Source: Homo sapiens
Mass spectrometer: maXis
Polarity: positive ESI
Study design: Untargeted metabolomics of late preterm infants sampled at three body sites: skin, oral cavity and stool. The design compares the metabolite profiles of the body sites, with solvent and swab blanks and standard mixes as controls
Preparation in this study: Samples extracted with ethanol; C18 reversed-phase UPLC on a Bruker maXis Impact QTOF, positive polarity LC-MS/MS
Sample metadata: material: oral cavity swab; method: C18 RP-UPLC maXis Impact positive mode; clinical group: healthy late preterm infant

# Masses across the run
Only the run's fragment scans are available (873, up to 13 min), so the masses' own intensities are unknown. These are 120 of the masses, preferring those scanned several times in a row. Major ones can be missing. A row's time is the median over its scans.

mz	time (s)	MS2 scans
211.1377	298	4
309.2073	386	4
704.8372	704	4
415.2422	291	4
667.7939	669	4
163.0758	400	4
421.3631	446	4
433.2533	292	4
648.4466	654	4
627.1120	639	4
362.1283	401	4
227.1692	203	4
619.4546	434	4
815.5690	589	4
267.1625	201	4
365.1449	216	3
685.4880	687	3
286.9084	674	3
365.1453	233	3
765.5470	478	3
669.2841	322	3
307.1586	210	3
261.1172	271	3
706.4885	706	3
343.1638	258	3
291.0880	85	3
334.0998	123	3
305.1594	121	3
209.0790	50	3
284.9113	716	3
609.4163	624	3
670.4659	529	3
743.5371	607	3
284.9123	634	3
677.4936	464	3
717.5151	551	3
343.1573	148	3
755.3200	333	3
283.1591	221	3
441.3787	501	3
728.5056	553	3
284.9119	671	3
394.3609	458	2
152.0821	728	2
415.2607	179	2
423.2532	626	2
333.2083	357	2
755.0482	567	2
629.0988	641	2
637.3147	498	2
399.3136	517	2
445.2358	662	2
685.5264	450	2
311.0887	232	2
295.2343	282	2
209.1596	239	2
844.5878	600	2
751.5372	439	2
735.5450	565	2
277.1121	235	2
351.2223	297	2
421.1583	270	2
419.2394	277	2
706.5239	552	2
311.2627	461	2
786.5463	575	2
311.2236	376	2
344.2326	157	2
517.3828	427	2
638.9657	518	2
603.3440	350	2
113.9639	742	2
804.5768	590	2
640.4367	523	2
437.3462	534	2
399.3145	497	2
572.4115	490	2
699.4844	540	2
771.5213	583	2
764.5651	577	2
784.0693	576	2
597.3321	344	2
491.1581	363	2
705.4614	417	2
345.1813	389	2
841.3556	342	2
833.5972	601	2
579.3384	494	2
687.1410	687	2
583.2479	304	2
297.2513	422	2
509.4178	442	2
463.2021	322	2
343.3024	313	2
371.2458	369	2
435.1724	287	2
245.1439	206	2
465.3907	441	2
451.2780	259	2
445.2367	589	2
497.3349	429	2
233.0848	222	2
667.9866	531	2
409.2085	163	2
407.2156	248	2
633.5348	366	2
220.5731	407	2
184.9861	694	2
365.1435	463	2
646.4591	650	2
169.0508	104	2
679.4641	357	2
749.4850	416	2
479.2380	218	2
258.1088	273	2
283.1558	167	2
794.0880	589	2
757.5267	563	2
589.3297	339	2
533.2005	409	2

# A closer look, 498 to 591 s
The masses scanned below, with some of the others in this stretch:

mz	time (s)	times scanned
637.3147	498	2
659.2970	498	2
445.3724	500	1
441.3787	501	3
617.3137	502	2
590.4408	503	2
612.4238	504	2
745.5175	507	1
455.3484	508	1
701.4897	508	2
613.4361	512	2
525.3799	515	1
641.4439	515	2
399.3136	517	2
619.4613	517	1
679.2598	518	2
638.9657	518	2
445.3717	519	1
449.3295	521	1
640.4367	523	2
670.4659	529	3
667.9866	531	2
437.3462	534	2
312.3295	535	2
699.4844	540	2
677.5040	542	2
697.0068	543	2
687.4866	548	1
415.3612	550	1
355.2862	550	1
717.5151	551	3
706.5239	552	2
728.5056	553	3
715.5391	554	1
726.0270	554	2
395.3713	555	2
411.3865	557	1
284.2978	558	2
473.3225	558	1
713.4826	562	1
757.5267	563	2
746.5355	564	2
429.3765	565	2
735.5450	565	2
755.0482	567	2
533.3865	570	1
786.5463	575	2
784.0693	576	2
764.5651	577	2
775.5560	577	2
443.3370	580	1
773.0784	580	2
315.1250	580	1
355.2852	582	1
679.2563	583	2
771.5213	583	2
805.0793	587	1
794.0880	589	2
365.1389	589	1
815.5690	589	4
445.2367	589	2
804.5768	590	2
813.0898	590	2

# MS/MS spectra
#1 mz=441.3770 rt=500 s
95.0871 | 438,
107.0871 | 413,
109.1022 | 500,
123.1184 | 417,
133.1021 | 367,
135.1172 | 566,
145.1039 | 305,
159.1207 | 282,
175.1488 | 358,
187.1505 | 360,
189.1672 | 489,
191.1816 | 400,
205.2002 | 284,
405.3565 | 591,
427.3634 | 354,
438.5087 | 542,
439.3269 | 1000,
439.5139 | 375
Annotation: Losses from the precursor: 2 H2O to 405.3565. The ion is C30H49O2+. This scan alone may not settle the call.

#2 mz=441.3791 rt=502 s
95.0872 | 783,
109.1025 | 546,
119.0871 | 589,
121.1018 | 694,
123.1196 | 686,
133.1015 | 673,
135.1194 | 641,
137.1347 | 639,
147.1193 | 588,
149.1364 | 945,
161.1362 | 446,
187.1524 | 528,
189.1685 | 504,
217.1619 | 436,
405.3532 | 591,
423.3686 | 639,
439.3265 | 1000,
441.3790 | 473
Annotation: Losses from the precursor: H2O to 423.3686. Low-mass fragments fit 109.1025 C8H13+, 95.0872 C7H11+.

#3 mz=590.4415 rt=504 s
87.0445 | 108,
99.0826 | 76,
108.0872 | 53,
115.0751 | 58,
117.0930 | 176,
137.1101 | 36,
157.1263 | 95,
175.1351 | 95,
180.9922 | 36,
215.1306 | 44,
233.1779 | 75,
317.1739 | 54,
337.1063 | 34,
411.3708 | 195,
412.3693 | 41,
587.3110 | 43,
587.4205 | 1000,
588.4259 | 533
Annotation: Low-mass fragments fit 117.0930 C6H13O2+, 87.0445 C4H7O2+.

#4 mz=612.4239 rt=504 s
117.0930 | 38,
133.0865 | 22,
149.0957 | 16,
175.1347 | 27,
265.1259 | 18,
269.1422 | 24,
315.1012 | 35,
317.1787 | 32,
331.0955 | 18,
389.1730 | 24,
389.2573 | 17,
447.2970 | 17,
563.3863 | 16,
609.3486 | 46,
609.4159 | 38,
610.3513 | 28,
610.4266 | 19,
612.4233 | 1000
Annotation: Low-mass fragments fit 117.0930 C6H13O2+.

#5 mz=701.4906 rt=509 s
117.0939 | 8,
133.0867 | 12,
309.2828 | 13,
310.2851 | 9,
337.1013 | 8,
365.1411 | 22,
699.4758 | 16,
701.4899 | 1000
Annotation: [M+Na]+ of C36H70O11; a weak lead is CCCCCCCCC=CCCCCCCCC(=O)OCCOCCOCCOCCOCCOCCOCCOCCOCCO or something close to it. This scan alone may not settle the call. Confidence 0.52.

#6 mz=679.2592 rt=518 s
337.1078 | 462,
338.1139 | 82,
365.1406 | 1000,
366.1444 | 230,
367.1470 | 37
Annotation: Candidate ion formulas, none certain: C33H43O15+, score 0.49; C31H44NaO15+, score 0.08.

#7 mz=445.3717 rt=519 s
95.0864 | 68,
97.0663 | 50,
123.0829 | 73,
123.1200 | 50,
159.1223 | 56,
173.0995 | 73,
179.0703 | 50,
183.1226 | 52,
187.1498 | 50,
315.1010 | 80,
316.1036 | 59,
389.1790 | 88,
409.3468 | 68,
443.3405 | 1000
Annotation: Best ion formula, uncertain: C29H49O3+. This scan alone may not settle the call. Much of the strong signal is not assigned to this ion.

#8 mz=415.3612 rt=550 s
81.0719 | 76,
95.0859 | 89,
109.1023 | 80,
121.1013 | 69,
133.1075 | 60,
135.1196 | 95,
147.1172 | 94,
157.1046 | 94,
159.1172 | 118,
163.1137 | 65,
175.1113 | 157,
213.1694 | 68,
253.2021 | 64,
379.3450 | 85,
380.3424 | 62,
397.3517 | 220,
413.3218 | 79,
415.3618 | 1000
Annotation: Losses from the precursor: H2O to 397.3517. Best ion formula, uncertain: C28H47O2+. This scan alone may not settle the call. Confidence 0.89.
Ranked candidates for C28H46O2 [M+H]+: CC(C)=C(C)CCC(C)C1C(O)CC2C3CC=C4CC(O)CCC4(C)C3CCC21C, p=0.10; C=C1C(=CC=C2CCCC3(C)C2CCC3C(C)CCC(C)C(C)C)CC(O)CC1O, p=0.05; C=C(CCC(C)C1CCC2C3C(O)C(O)C4=CCCCC4(C)C3CCC12C)C(C)C, p=0.05; other, p=0.80

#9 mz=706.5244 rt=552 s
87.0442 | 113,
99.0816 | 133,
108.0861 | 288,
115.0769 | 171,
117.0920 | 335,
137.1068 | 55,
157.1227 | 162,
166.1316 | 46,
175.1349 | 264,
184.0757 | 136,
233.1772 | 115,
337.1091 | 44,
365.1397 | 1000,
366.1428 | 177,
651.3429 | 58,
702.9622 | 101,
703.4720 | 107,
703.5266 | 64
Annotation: Best ion formula, uncertain: C41H73NO6P+. Another ion of the same compound would help confirm this.

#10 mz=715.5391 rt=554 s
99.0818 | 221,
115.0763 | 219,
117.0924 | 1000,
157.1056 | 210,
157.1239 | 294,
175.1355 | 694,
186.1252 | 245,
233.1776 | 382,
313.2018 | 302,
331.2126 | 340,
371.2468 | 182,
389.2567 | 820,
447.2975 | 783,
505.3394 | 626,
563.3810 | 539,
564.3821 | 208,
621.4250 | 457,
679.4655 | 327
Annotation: Candidate ion formulas, none certain: C39H76N2O7P+, score 0.10.

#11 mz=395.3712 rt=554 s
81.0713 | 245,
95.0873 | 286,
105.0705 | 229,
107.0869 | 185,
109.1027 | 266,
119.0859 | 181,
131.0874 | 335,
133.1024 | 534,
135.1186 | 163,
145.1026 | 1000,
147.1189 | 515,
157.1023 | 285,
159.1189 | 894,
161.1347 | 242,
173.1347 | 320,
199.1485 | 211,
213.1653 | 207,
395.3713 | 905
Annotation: C29H47+; most likely C29H50O2 as [M+H-2H2O]+. No structure assigned. Confidence 0.90. Likely class: Steroids and steroid derivatives.

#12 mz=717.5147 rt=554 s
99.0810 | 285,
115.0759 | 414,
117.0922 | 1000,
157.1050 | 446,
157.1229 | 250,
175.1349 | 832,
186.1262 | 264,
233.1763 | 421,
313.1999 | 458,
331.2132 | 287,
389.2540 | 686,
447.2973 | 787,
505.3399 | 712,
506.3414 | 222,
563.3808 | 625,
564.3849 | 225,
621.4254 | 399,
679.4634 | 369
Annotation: Candidate ion formulas, none certain: C39H73O11+, score 0.13.

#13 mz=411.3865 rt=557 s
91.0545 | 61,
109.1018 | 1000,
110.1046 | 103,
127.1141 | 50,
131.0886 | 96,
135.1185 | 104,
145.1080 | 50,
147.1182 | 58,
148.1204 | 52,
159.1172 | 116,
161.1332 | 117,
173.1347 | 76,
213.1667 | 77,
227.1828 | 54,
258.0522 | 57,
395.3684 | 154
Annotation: C26H51O3+; most likely C26H50O3 as [M+H]+. No structure assigned. This scan alone may not settle the call. Confidence 0.87.

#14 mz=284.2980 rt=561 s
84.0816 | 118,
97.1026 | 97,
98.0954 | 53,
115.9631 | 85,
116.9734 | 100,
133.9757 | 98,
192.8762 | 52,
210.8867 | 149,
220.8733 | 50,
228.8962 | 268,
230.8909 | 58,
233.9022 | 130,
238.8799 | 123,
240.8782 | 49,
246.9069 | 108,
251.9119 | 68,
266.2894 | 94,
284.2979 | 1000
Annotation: Likely inorganic or metal-containing ion. Confidence 0.80.

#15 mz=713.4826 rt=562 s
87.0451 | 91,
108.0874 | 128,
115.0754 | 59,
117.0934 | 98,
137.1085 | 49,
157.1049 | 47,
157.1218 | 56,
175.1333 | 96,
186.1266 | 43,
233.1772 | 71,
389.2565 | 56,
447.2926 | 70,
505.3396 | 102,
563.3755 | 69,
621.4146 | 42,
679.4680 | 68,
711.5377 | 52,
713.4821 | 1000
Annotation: Low-mass fragments fit 137.1085 C8H13N2+, 87.0451 C4H7O2+.

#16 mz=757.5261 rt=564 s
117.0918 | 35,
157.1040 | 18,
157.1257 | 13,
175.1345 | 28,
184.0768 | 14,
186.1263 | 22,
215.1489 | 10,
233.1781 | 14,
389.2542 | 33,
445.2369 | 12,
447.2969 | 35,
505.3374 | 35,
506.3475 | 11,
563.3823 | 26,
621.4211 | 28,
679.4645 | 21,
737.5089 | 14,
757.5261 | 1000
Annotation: Best ion formula, uncertain: C42H75N2NaO6P+. Another ion of the same compound would help confirm this. Confidence 0.88.

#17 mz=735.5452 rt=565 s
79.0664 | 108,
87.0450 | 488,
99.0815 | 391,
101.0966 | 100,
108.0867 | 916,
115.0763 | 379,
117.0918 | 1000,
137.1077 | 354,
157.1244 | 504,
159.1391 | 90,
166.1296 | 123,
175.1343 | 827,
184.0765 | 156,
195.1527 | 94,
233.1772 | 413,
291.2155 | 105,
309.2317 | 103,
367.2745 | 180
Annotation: Best ion formula, uncertain: C42H76N2O6P+. This scan alone may not settle the call. Confidence 0.84.

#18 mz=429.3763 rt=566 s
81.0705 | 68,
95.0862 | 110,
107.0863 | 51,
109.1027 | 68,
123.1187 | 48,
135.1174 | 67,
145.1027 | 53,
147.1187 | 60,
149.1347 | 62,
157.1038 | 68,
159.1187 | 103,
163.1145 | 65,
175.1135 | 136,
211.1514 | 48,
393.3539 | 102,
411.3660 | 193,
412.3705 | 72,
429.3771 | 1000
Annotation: Losses from the precursor: H2O to 411.3660, 2 H2O to 393.3539. C29H49O2+; most likely C29H48O2 as [M+H]+. No structure assigned. Confidence 0.90. Likely class: Steroids and steroid derivatives.
Ranked candidates for C29H48O2 [M+H]+: CCC(CCC(C)C1CCC2C3C(=O)C=C4CC(O)CCC4(C)C3CCC12C)C(C)C, p=0.30; CCC(CCC(C)C1CCC2C3C(C=O)=C4CC(O)CCC4(C)C3CCC12C)C(C)C, p=0.08; Stigmastane-3,6-dione, CCC(CCC(C)C1CCC2C3CC(=O)C4CC(=O)CCC4(C)C3CCC12C)C(C)C, p=0.05; CCC(CCC(C)C1CCC2C3C(=O)C(=O)C4CCCCC4(C)C3CCC12C)C(C)C, p=0.03; other, p=0.54

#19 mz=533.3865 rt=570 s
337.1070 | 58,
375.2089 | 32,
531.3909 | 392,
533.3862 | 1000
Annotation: Best ion formula, uncertain: C30H54NaO6+. Another ion of the same compound would help confirm this.

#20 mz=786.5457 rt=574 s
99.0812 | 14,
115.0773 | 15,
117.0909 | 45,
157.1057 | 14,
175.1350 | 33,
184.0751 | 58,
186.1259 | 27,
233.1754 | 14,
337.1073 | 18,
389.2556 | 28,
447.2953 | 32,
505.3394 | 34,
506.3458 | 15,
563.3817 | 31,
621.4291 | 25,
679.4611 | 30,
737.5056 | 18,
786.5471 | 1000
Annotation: Best ion formula, uncertain: C44H78NNaO7P+. Another ion of the same compound would help confirm this. Confidence 0.71.

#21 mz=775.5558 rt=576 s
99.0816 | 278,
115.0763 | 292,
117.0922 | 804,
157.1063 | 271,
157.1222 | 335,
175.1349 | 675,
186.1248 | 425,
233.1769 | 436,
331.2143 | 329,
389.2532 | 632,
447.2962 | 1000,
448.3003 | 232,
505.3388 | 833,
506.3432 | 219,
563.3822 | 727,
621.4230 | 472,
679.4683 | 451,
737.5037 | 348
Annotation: No annotation.

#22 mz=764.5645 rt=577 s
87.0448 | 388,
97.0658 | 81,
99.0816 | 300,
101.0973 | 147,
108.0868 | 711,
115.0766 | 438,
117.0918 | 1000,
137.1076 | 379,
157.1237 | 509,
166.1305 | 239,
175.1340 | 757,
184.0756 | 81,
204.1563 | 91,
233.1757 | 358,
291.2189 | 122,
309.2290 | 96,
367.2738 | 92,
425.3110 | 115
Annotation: Best ion formula, uncertain: C44H79NO7P+. This scan alone may not settle the call. Confidence 0.69.

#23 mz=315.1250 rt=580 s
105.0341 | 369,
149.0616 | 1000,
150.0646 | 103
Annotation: Likely Diethylene glycol dibenzoate, O=C(OCCOCCOC(=O)c1ccccc1)c1ccccc1 or a close isomer (C18H18O5, [M+H]+). Confidence 0.89.
Ranked candidates for C18H18O5 [M+H]+: Diethylene glycol dibenzoate, O=C(OCCOCCOC(=O)c1ccccc1)c1ccccc1, p=0.45; other, p=0.55

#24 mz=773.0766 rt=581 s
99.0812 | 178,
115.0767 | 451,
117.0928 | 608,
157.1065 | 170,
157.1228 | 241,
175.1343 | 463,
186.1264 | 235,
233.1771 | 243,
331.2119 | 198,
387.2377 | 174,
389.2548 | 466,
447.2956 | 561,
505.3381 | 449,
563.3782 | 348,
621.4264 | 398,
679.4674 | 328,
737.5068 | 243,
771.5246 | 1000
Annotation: Low-mass fragments fit 117.0928 C6H13O2+.

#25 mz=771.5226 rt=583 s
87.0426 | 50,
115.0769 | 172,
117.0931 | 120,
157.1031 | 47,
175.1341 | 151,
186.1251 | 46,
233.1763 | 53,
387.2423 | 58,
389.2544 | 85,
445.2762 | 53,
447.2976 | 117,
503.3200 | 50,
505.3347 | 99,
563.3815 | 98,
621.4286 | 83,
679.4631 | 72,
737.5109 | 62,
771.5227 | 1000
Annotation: Low-mass fragments fit 117.0931 C6H13O2+, 87.0426 C4H7O2+.

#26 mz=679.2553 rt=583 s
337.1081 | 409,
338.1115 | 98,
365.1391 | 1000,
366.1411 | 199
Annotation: Candidate ion formulas, none certain: C40H39O10+, score 0.15.

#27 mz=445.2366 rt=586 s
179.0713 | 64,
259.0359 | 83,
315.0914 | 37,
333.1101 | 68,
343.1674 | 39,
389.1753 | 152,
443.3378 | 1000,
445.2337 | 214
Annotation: Losses from the precursor: C4H8 to 389.1753. Best ion formula, uncertain: C20H39NaO7P+. Much of the strong signal is not assigned to this ion.

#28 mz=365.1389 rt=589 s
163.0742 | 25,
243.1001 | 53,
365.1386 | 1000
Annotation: Best ion formula, uncertain: C20H22NaO5+. This scan alone may not settle the call. Confidence 0.89.

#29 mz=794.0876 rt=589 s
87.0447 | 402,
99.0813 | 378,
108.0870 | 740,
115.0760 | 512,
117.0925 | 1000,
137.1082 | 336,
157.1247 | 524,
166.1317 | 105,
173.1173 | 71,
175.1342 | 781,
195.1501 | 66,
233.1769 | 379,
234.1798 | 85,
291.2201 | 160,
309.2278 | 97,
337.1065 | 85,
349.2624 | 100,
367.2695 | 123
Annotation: Low-mass fragments fit 137.1082 C8H13N2+, 87.0447 C4H7O2+.

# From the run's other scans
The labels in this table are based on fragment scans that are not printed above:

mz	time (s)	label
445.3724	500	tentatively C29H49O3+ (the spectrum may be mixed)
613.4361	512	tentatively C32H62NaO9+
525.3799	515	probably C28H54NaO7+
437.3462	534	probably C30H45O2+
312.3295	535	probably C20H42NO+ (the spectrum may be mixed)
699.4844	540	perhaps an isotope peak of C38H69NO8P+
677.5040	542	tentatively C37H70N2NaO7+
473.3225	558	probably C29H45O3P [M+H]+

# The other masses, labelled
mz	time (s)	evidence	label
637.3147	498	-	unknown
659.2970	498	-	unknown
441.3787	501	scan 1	probably C30H49O2+
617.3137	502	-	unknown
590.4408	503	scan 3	unknown
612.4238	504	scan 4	unknown
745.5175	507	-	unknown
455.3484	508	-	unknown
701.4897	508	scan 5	tentatively CCCCCCCCC=CCCCCCCCC(=O)OCCOCCOCCOCCOCCOCCOCCOCCOCCO or an isomer, C36H70O11 [M+Na]+, usually a lab contaminant
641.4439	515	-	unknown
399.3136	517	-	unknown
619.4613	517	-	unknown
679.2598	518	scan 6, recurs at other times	unknown (perhaps background, or a peak's tail)
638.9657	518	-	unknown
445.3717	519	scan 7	tentatively C29H49O3+ (the spectrum may be mixed)
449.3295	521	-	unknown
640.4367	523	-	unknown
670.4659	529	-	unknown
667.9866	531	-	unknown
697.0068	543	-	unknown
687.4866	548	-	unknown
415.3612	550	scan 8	tentatively C28H47O2+
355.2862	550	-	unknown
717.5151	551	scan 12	unknown
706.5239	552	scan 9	tentatively C41H73NO6P+
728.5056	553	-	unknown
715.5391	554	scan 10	unknown
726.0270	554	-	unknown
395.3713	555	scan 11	probably C29H50O2 [M+H-2H2O]+
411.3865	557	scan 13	probably C26H50O3 [M+H]+
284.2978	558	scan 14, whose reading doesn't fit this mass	unknown
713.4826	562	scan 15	unknown
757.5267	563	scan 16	tentatively C42H75N2NaO6P+
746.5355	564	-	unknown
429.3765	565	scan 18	probably C29H48O2 [M+H]+
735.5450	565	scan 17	tentatively C42H76N2O6P+
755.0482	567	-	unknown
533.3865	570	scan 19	tentatively C30H54NaO6+
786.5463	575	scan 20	tentatively C44H78NNaO7P+
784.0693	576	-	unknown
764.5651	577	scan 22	tentatively C44H79NO7P+
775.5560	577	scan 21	unknown
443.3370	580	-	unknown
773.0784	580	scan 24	unknown
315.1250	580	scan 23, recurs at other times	likely Diethylene glycol dibenzoate or an isomer, C18H18O5 [M+H]+, usually a lab contaminant (perhaps background, or a peak's tail)
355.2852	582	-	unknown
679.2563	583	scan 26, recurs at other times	unknown (perhaps background, or a peak's tail)
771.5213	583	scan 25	unknown
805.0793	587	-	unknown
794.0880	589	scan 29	unknown
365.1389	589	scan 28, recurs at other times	tentatively C20H22NaO5+ (perhaps background, or a peak's tail)
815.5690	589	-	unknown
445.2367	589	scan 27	tentatively C20H39NaO7P+ (the spectrum may be mixed)
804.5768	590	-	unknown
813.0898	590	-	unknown